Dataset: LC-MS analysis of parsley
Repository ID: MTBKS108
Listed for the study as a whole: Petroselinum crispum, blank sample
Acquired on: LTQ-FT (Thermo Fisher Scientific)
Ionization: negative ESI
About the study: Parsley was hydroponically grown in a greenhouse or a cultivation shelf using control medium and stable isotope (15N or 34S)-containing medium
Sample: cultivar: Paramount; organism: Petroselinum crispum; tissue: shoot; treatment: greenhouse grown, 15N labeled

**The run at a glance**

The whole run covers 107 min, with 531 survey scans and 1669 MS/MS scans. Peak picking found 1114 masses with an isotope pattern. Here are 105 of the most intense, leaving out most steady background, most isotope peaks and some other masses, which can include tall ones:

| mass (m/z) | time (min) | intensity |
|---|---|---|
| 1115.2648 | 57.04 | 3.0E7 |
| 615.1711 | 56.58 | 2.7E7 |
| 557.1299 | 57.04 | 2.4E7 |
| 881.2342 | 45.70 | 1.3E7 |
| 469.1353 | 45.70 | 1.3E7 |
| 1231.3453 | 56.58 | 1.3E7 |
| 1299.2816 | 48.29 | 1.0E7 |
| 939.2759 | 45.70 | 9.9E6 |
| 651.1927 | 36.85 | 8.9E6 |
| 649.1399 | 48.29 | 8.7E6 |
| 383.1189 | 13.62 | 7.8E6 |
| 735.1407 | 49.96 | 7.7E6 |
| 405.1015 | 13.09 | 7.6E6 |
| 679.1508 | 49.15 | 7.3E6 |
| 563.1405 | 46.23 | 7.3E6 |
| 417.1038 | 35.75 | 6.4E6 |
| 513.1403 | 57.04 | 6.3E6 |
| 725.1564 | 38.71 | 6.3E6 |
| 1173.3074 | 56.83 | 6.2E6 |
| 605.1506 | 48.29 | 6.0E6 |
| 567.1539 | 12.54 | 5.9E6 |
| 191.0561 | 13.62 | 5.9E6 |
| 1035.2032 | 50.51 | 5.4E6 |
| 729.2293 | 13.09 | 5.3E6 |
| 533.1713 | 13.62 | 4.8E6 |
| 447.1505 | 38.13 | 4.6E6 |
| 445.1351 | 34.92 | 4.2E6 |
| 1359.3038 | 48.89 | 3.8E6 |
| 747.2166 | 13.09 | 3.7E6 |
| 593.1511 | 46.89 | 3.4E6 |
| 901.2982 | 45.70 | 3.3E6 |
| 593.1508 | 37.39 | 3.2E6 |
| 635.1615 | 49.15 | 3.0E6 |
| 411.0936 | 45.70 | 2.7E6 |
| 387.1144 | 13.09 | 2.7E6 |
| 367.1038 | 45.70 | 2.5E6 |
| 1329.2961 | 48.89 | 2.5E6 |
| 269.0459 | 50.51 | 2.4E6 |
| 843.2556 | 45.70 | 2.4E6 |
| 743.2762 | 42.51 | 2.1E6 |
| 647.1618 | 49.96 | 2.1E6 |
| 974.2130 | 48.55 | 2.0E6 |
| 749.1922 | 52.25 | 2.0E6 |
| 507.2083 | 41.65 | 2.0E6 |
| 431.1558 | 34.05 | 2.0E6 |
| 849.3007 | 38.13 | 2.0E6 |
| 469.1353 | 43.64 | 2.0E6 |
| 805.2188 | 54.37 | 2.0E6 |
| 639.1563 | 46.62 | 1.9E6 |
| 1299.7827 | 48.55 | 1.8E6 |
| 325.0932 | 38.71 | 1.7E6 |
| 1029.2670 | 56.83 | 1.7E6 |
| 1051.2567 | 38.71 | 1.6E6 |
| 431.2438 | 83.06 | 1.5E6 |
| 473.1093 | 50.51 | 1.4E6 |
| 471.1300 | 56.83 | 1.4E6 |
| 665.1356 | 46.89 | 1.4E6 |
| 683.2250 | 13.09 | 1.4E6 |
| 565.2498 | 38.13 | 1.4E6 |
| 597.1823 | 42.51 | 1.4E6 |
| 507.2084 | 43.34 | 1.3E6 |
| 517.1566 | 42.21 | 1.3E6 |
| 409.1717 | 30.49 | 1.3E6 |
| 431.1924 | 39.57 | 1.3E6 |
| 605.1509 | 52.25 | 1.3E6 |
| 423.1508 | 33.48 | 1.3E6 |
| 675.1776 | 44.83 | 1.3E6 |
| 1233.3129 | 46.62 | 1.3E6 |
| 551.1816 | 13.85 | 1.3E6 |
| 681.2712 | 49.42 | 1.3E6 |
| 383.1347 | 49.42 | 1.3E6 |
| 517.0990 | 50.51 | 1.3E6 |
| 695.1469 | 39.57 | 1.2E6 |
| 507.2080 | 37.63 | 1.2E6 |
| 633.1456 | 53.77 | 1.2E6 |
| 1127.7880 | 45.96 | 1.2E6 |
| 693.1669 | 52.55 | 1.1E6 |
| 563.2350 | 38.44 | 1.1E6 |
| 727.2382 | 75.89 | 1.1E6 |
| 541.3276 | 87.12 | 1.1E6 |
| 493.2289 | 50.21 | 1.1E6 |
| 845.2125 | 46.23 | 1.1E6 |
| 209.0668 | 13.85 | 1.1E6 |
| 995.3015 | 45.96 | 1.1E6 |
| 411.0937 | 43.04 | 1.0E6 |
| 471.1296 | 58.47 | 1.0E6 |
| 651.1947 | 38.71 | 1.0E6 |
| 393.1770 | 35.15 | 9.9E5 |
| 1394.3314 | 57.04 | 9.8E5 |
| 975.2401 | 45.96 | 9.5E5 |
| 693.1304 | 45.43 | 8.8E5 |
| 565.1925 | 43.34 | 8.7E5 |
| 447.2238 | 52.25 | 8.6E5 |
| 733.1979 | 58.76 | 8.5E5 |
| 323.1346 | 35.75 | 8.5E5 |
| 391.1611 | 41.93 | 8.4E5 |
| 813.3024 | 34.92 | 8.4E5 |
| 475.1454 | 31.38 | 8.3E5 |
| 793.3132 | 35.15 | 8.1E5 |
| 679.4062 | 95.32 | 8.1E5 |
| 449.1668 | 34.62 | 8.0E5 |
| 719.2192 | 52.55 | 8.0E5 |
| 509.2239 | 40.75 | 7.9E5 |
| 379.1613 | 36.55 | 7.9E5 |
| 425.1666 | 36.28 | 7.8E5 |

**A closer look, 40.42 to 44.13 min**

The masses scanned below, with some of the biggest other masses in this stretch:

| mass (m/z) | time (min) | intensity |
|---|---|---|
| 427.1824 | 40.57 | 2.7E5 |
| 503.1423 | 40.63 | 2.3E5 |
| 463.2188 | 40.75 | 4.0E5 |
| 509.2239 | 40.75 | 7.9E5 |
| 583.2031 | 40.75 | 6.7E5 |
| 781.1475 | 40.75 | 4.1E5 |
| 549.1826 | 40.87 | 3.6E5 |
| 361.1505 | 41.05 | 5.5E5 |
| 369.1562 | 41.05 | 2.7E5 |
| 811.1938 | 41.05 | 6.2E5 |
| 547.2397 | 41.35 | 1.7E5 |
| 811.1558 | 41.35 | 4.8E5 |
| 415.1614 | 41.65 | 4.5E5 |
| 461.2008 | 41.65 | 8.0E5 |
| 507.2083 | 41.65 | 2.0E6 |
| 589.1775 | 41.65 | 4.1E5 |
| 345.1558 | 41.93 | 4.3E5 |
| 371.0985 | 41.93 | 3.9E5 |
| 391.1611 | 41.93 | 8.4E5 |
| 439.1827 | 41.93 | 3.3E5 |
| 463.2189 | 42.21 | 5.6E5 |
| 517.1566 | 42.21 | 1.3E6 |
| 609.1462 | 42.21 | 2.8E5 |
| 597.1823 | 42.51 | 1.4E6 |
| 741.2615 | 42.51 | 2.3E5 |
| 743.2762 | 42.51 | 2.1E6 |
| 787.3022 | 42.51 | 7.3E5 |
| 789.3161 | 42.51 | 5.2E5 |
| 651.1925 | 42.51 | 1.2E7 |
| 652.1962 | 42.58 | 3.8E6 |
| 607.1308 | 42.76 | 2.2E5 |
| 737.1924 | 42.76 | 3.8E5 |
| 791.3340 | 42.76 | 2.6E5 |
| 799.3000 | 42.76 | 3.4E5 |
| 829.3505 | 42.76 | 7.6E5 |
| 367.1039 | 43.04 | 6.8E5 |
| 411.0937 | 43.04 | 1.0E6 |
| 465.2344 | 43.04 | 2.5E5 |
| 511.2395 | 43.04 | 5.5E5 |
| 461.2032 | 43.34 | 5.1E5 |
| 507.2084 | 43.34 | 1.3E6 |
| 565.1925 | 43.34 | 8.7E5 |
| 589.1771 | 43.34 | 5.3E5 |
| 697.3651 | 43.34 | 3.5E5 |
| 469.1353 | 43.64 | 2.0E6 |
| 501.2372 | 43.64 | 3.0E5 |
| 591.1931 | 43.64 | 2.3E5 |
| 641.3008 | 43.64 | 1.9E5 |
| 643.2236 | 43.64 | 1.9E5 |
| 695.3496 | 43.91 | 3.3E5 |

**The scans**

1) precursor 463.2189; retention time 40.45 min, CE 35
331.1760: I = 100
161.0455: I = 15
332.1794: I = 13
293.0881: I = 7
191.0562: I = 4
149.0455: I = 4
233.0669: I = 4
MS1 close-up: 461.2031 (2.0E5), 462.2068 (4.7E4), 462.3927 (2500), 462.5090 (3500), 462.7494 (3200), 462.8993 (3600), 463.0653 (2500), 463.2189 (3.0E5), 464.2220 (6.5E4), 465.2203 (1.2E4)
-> Likely formula C21H36O11 ([M-H]-, ion C21H35O11-).
Peak assignments:
  m/z 331.1760 C16H27O7-
  m/z 293.0881 C11H17O9-
  m/z 191.0562 C7H11O6-
  m/z 161.0455 C6H9O5-
Candidates for C21H36O11 [M-H]-, with the chance of each:
  0.05 C=CC(C)(CCC=C(C)CO)OC1OC(COC2OCC(O)C(O)C2O)C(O)C(O)C1O
  0.05 CC1(C)C2CC(OC3OC(COC4OCC(O)(CO)C4O)C(O)C(O)C3O)C1(C)CC2O
  0.90 something else

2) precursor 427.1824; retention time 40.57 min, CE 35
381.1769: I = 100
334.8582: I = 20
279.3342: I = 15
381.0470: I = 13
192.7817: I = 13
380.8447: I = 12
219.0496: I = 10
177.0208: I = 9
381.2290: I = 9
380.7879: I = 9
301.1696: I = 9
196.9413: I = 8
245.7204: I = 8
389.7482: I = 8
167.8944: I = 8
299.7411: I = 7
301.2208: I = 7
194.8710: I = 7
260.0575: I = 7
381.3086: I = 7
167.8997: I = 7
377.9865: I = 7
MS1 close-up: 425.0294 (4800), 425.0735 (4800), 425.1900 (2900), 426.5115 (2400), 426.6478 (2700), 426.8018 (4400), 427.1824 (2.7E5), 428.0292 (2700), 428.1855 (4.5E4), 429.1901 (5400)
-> Tentative composition C17H31O12-.
Peak assignments:
  m/z 381.1769 C16H29O10- (CH2O2 lost)

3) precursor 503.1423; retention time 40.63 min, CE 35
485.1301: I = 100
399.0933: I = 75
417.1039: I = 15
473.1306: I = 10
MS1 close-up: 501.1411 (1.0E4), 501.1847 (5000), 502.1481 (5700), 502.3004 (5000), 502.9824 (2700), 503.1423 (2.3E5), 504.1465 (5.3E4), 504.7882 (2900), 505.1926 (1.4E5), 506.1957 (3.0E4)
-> Precursor loses CH2O to 473.1306. Ranked ion formulas (unconfirmed): C21H27O14- 0.76. The first would be C21H28O14 as [M-H]-. If C21H27O14-: fragments: 485.1301 C21H25O13-, 473.1306 C20H25O13-, 417.1039 C17H21O12-, 399.0933 C17H19O11-. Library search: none.

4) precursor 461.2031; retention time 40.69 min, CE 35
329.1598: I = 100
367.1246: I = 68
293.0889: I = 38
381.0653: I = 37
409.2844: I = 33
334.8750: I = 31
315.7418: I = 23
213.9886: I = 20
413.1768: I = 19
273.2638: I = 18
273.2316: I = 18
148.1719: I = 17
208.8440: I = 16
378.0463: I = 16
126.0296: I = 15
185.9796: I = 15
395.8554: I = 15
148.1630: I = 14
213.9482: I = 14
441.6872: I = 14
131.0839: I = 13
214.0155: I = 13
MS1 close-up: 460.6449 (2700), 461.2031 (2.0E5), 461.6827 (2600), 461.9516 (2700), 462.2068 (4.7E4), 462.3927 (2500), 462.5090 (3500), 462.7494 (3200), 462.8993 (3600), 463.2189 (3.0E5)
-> Tentative composition C21H33O11-. Much of the strong signal is not assigned to this ion.

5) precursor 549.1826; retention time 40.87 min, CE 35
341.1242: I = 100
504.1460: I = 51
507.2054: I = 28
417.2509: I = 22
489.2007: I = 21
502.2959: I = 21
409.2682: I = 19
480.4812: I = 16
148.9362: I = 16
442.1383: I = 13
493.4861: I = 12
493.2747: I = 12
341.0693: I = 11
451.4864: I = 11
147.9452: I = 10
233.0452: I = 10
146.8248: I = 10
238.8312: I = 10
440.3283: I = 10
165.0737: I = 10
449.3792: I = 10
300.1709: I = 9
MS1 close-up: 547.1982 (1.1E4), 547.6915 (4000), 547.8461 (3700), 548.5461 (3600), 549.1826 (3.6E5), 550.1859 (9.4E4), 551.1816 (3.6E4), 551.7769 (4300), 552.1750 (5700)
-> Tentative composition C23H33O15-.

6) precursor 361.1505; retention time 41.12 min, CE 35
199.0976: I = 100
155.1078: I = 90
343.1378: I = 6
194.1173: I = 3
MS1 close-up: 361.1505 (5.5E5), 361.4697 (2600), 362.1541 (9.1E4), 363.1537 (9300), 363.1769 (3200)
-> Precursor loses C6H10O5 to 199.0976. Ranked ion formulas (unconfirmed): C17H21N4O5- 0.11. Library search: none.

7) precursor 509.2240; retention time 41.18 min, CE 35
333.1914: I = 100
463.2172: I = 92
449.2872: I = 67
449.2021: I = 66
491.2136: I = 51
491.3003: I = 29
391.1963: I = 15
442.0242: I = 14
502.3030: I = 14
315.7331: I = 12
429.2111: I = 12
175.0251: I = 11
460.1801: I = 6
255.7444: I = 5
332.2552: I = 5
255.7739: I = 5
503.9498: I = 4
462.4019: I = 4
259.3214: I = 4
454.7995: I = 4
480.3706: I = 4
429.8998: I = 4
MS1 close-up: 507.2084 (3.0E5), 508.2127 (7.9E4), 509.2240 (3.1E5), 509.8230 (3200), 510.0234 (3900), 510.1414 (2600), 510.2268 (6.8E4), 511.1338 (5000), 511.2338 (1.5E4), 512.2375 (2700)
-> This mass peaks at the same time as that of scan 1, and together they fit one molecule, C21H36O11, as [M-H]- there and [M+HCOO]- here. The ion is then C22H37O13-.
Peak assignments:
  m/z 491.2136 C22H35O12- (H2O lost)
  m/z 463.2172 C21H35O11- (CH2O2 lost)
  m/z 449.2021 C20H33O11- (C2H4O2 lost)
  m/z 429.2111 C21H33O9- (CH4O4 lost)
  m/z 391.1963 C18H31O9-
  m/z 333.1914 C16H29O7-
  m/z 175.0251 C6H7O6-

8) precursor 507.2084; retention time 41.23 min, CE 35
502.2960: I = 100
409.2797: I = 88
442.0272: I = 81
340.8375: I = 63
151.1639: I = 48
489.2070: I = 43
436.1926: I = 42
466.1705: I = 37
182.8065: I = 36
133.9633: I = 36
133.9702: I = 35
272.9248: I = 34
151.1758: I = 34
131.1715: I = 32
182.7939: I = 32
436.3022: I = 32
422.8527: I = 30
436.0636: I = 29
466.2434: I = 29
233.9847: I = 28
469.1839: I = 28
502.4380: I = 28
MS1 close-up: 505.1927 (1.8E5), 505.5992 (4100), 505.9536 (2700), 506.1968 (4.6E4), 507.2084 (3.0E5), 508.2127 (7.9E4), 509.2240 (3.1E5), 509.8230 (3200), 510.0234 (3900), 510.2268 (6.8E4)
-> The ion is C22H35O13-. A better scan would help confirm this. Much of the strong signal is not assigned to this ion.

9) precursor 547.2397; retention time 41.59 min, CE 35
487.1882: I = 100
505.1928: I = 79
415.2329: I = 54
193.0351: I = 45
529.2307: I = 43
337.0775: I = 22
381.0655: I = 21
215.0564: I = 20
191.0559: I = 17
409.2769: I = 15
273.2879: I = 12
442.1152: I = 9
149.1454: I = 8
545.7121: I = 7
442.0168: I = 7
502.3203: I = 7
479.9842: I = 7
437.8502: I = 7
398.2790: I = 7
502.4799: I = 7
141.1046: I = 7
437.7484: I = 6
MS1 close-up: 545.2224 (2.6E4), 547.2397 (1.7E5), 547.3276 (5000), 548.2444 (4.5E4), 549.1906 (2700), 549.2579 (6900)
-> Tentative composition C25H39O13-.
Peak assignments:
  m/z 529.2307 C25H37O12- (H2O lost)
  m/z 505.1928 C22H33O13- (C3H6 lost)
  m/z 415.2329 C21H35O8-
  m/z 337.0775 C12H17O11-
  m/z 215.0564 C9H11O6-
  m/z 193.0351 C6H9O7-
  m/z 191.0559 C7H11O6-

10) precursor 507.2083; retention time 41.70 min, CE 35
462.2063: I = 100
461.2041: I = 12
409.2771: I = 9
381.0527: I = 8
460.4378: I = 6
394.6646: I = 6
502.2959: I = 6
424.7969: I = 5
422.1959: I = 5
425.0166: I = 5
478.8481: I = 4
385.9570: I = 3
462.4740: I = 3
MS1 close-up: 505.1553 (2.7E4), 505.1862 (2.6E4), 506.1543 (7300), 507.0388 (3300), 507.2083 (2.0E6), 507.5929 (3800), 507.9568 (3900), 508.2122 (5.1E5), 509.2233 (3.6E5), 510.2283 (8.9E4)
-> Tentative composition C22H35O13-. A better scan would help confirm this.

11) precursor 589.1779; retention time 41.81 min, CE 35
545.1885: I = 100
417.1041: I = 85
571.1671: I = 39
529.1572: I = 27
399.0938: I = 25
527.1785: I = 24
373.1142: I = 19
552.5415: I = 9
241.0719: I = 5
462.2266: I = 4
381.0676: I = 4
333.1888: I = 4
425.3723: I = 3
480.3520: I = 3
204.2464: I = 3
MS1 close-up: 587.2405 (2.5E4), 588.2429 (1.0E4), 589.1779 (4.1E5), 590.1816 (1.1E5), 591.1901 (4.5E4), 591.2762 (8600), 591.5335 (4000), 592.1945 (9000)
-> Tentative composition C25H33O16-.
Peak assignments:
  m/z 571.1671 C25H31O15- (H2O lost)
  m/z 545.1885 C24H33O14- (CO2 lost)
  m/z 529.1572 C23H29O14- (C2H4O2 lost)
  m/z 527.1785 C24H31O13- (CH2O3 lost)
  m/z 417.1041 C17H21O12-
  m/z 399.0938 C17H19O11-
  m/z 381.0676 C13H17O13-
  m/z 373.1142 C16H21O10-
  m/z 241.0719 C11H13O6-

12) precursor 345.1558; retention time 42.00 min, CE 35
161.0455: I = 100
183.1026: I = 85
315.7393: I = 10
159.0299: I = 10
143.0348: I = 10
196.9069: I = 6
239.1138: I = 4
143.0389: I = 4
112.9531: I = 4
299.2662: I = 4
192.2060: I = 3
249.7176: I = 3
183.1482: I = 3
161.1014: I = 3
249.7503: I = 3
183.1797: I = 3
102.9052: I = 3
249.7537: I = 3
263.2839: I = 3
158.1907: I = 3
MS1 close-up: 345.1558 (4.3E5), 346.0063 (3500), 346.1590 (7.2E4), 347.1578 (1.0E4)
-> Precursor loses C6H10O5 to 183.1026. Ranked ion formulas (unconfirmed): C16H25O8- 0.77. The first would be C16H26O8 as [M-H]-. If C16H25O8-: fragment formulas: 183.1026 C10H15O3-, 161.0455 C6H9O5-, 159.0299 C6H7O5-, 143.0348 C6H7O4-. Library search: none.

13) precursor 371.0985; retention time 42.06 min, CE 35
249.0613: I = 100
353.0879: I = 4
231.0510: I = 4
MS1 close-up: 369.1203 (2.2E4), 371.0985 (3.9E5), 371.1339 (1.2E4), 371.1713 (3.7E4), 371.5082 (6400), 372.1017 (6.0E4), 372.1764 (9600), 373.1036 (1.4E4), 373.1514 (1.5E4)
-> The ion is C16H19O10-.
Peak assignments:
  m/z 353.0879 C16H17O9- (H2O lost)
  m/z 249.0613 C9H13O8-

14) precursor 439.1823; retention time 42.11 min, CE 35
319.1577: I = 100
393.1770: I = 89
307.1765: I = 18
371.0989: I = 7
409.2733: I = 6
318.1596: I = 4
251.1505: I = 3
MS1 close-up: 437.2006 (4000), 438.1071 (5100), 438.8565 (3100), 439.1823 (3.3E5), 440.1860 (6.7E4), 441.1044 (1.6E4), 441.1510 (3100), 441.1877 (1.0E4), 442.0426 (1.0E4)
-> The ion is C18H31O12-. A better scan would help confirm this.
Peak assignments:
  m/z 393.1770 C17H29O10- (CH2O2 lost)
  m/z 307.1765 C14H27O7-

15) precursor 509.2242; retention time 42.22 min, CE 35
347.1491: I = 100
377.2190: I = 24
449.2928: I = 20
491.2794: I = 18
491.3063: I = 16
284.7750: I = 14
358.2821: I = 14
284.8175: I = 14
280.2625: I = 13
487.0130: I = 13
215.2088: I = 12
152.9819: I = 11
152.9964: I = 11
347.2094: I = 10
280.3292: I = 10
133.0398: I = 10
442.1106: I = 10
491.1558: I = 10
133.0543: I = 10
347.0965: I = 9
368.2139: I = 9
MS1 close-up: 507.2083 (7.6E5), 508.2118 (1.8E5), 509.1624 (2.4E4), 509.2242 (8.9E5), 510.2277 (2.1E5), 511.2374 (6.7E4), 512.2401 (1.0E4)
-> This mass peaks at the same time as that of scan 1, and together they fit one molecule, C21H36O11, as [M-H]- there and [M+HCOO]- here. The ion is then C22H37O13-.

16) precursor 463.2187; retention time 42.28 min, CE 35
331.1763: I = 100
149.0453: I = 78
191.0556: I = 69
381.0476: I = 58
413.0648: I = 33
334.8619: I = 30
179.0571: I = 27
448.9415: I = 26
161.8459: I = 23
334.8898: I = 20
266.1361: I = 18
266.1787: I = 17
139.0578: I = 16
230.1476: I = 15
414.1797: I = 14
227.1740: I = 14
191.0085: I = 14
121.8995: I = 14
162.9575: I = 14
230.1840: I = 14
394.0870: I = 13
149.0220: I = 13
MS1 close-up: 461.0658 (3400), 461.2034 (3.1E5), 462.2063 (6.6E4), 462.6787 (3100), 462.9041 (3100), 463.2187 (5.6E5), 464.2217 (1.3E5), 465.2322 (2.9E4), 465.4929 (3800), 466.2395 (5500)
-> Likely formula C21H36O11 ([M-H]-, ion C21H35O11-). Much of the strong signal is not assigned to this ion.

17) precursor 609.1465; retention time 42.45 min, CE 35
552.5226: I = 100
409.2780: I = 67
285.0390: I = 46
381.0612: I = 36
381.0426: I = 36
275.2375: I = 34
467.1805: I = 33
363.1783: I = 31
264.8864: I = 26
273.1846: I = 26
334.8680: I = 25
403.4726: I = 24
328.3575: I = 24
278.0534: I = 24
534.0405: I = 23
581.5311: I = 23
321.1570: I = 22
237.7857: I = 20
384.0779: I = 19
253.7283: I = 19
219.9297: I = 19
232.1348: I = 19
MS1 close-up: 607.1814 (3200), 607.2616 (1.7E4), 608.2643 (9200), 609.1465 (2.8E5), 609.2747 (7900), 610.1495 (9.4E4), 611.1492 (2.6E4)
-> The ion is C27H29O16-. Much of the strong signal is not assigned to this ion.

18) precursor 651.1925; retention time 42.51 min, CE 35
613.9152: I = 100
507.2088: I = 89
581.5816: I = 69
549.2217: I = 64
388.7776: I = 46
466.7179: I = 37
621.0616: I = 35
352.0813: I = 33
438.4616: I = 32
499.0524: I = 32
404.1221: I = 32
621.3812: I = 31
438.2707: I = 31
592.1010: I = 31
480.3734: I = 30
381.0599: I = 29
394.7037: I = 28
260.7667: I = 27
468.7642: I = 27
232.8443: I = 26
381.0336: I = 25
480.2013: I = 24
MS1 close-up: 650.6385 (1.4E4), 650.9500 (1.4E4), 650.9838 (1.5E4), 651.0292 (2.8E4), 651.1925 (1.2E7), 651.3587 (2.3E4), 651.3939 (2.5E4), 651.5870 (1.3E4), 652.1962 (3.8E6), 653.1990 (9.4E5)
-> Tentative composition C30H35O16-. A better scan would help confirm this. Much of the strong signal is not assigned to this ion.

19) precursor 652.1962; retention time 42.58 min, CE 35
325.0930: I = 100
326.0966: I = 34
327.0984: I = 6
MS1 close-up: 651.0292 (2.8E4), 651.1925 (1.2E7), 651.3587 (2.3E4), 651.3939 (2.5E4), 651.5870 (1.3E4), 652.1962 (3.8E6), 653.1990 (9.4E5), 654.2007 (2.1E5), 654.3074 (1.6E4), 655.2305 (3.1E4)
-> Tentative composition C30H35O16-. What was isolated is the M+1 isotope of that ion.

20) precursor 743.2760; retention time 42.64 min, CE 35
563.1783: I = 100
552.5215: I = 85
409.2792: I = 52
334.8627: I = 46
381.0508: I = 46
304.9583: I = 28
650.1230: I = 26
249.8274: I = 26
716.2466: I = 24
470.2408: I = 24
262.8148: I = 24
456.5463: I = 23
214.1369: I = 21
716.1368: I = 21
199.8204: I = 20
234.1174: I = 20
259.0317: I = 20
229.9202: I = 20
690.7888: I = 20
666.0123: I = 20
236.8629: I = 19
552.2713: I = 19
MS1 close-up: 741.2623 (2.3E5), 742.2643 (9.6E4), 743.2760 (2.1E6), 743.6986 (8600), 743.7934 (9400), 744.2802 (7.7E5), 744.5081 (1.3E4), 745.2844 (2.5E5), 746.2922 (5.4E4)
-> Tentative composition C34H47O18-. Much of the strong signal is not assigned to this ion.

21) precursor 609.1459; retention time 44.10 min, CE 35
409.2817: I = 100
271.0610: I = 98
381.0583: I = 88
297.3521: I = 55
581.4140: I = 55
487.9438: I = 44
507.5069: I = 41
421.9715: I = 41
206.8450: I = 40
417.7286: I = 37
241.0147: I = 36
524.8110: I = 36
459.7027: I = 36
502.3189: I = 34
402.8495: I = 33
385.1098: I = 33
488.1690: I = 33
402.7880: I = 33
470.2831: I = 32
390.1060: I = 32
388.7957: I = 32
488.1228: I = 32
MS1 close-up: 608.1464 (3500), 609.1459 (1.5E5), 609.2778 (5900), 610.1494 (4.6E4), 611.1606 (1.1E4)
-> The ion is C27H29O16-. Much of the strong signal is not assigned to this ion.

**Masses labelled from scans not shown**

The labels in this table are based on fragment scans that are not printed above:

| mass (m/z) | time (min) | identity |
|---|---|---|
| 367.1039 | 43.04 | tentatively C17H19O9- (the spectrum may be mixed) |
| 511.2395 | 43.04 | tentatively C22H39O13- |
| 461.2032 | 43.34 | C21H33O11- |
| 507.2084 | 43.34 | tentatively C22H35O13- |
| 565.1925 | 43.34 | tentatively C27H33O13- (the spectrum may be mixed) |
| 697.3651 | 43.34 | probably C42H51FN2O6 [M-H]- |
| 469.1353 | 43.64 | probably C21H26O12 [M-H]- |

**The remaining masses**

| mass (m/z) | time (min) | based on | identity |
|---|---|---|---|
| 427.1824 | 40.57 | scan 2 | tentatively C17H31O12- |
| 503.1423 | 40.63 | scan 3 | unlabelled |
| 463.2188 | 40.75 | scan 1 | probably C21H36O11 [M-H]- |
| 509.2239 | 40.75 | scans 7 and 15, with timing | probably [M+HCOO]- of the molecule that gives 463.2188 (C21H36O11) |
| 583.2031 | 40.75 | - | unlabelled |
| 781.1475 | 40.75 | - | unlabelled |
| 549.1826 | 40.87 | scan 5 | tentatively C23H33O15- |
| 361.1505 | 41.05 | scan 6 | unlabelled |
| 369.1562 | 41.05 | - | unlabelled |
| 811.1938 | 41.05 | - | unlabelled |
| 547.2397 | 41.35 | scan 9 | tentatively C25H39O13- |
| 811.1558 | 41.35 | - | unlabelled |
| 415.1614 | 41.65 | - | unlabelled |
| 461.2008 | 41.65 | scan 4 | tentatively C21H33O11- (the spectrum may be mixed) |
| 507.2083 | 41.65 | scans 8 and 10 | probably C22H35O13- (the spectrum may be mixed) |
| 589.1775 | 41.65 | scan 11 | tentatively C25H33O16- |
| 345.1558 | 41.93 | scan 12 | unlabelled |
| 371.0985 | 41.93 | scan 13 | C16H19O10- |
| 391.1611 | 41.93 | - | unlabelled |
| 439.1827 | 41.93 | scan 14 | probably C18H31O12- |
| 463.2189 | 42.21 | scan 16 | probably C21H36O11 [M-H]- (the spectrum may be mixed) |
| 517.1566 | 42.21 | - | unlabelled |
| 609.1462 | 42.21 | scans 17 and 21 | probably C27H29O16- (the spectrum may be mixed) |
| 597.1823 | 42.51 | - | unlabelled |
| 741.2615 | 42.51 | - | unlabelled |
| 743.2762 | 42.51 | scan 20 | tentatively C34H47O18- (the spectrum may be mixed) |
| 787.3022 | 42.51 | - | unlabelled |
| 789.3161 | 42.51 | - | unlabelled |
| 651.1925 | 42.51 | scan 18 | tentatively C30H35O16- (the spectrum may be mixed) |
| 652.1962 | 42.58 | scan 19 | perhaps an isotope peak of C30H35O16- |
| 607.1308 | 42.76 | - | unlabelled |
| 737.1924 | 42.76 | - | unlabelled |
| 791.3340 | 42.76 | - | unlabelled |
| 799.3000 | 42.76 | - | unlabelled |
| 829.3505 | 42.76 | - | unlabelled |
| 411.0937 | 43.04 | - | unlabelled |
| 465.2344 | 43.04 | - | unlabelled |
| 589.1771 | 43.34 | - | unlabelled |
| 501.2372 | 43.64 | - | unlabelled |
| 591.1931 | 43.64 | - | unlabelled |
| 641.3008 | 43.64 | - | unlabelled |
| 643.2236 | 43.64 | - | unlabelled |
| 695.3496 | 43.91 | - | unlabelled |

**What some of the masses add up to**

- At 40.75 min, 2 masses probably come from one molecule, C21H36O11: 463.2188 [M-H]- and 509.2239 [M+HCOO]-.